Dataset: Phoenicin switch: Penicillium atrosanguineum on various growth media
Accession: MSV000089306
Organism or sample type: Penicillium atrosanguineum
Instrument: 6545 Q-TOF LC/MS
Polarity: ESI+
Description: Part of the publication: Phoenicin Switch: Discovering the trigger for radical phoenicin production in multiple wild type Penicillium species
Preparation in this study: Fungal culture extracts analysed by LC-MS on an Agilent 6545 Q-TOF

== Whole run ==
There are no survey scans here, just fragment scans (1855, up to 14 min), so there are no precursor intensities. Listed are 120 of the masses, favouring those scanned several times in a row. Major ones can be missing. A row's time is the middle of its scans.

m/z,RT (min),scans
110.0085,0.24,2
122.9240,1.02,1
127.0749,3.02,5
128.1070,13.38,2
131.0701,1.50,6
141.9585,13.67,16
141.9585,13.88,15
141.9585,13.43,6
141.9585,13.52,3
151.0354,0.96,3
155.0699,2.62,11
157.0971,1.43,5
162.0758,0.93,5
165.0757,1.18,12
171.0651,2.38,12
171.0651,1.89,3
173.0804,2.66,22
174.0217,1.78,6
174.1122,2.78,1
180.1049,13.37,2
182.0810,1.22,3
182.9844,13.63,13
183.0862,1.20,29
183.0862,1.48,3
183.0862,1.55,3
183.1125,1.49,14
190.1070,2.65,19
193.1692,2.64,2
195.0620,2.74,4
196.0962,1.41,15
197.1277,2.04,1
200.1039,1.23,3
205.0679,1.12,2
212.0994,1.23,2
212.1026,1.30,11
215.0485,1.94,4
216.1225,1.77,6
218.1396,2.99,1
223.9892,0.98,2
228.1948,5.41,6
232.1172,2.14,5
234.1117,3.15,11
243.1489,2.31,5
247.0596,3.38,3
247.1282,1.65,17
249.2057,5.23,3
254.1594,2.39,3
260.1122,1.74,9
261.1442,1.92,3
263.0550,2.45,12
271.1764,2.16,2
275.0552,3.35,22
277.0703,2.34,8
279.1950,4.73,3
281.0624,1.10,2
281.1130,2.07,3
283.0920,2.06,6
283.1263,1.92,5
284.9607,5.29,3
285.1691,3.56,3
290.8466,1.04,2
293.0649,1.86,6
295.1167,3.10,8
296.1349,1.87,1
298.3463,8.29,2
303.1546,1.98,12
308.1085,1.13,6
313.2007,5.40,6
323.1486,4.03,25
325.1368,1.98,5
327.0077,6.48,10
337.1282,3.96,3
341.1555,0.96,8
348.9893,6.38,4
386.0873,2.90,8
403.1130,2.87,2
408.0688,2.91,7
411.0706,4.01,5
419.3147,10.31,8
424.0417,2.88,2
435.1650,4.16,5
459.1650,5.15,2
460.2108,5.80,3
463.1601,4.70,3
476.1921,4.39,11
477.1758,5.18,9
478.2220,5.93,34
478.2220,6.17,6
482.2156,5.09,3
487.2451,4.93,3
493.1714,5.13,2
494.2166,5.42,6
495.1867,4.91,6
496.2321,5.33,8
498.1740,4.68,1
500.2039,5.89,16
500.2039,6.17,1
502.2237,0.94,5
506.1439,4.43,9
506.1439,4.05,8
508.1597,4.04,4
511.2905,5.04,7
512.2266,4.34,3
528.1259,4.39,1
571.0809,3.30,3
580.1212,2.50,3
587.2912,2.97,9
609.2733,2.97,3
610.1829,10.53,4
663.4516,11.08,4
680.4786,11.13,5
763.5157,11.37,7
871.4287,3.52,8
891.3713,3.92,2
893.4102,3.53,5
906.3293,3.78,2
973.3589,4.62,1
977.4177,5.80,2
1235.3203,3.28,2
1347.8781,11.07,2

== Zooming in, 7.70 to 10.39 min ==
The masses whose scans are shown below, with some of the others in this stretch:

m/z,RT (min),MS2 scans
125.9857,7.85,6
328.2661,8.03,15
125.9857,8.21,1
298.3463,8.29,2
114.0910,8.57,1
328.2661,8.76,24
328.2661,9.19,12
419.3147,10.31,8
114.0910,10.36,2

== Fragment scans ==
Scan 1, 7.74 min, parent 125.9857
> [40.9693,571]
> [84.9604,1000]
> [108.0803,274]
Reads as inorganic or metal-containing ion. This scan alone may not settle the call.

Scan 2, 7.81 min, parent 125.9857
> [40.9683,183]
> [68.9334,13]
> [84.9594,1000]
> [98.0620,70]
Reads as inorganic or metal-containing ion. This scan alone may not settle the call.

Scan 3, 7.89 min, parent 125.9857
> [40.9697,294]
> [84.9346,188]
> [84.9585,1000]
Reads as inorganic or metal-containing ion.

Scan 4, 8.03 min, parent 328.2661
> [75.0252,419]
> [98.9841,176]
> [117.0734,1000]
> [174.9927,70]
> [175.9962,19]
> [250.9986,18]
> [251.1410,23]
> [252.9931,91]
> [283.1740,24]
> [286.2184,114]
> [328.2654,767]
Mass differences fit C3H6 to 286.2184. Candidate ion formulas, none certain: C19H38NOS+, score 0.26.

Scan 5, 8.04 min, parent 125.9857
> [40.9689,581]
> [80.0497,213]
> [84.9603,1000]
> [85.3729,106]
Reads as inorganic or metal-containing ion. This scan alone may not settle the call.

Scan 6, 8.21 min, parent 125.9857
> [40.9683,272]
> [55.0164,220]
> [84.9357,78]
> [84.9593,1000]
Reads as inorganic or metal-containing ion.

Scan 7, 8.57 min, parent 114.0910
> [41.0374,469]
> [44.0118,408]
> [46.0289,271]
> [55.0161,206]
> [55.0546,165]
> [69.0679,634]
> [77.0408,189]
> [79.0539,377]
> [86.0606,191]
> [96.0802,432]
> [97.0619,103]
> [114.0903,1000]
The ion is C6H12NO+. This scan alone may not settle the call.

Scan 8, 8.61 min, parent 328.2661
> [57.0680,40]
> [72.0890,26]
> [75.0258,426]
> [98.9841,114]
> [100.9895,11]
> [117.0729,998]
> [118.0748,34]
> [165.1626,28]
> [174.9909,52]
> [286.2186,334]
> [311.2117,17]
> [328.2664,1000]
Mass differences fit C3H6 to 286.2186. Candidate ion formulas, none certain: C19H38NOS+, score 0.27.

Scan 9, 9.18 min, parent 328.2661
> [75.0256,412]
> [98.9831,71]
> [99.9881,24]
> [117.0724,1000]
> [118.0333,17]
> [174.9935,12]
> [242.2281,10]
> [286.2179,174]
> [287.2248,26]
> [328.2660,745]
Mass differences fit C3H6 to 286.2179. Candidate ion formulas, none certain: C19H38NOS+, score 0.24.

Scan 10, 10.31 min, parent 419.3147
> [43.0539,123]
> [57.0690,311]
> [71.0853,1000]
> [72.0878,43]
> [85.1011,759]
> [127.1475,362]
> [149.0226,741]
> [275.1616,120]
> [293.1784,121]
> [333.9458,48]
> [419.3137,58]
Tentatively Diisononyl phthalate, CC(C)CCCCCCOC(=O)c1ccccc1C(=O)OCCCCCCC(C)C or a related isomer (C26H42O4, [M+H]+). Class: Benzene and substituted derivatives.
Peak assignments: 43.0539 C3H7+ | 57.0690 C4H9+ | 71.0853 C5H11+ | 85.1011 C6H13+ | 127.1475 C9H19+ | 149.0226 C8H5O3+ | 419.3137 C26H43O4+ precursor

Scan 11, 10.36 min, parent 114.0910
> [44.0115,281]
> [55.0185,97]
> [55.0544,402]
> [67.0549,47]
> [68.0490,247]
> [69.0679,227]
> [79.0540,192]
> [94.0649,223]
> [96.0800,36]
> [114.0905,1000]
[M+H]+ of C6H11NO, probably Caprolactam, OC1=NCCCCC1. Class: Lactams.
Candidates for C6H11NO [M+H]+, with the chance of each: Caprolactam, OC1=NCCCCC1 0.87 | Cyclohexanone oxime, ON=C1CCCCC1 0.03 | not listed 0.10
Peak assignments: 55.0185 C3H3O+ | 55.0544 C4H7+ | 67.0549 C5H7+ | 68.0490 C4H6N+ | 79.0540 C6H7+ | 96.0800 C6H10N+ | 114.0905 C6H12NO+ precursor

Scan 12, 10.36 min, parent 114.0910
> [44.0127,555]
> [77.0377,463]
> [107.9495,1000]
C6H12NO+; most likely C6H11NO as [M+H]+. No structure assigned. Much of the strong signal is not assigned to this ion.

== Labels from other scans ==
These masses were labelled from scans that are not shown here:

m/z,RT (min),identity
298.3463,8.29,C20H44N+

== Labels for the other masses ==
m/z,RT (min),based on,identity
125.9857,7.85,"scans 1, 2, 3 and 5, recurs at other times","probably an inorganic or metal-containing ion (perhaps background, or a peak's tail)"
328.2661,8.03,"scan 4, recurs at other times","unassigned (perhaps background, or a peak's tail)"
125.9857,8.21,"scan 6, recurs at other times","probably an inorganic or metal-containing ion (perhaps background, or a peak's tail)"
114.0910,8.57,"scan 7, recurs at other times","probably C6H12NO+ (perhaps background, or a peak's tail)"
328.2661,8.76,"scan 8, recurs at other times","unassigned (perhaps background, or a peak's tail)"
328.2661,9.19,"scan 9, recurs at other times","unassigned (perhaps background, or a peak's tail)"
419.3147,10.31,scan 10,"tentatively Diisononyl phthalate or an isomer, C26H42O4 [M+H]+, usually a lab contaminant"
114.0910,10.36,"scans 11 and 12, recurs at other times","likely Caprolactam, C6H11NO [M+H]+, usually a lab contaminant (perhaps background, or a peak's tail)"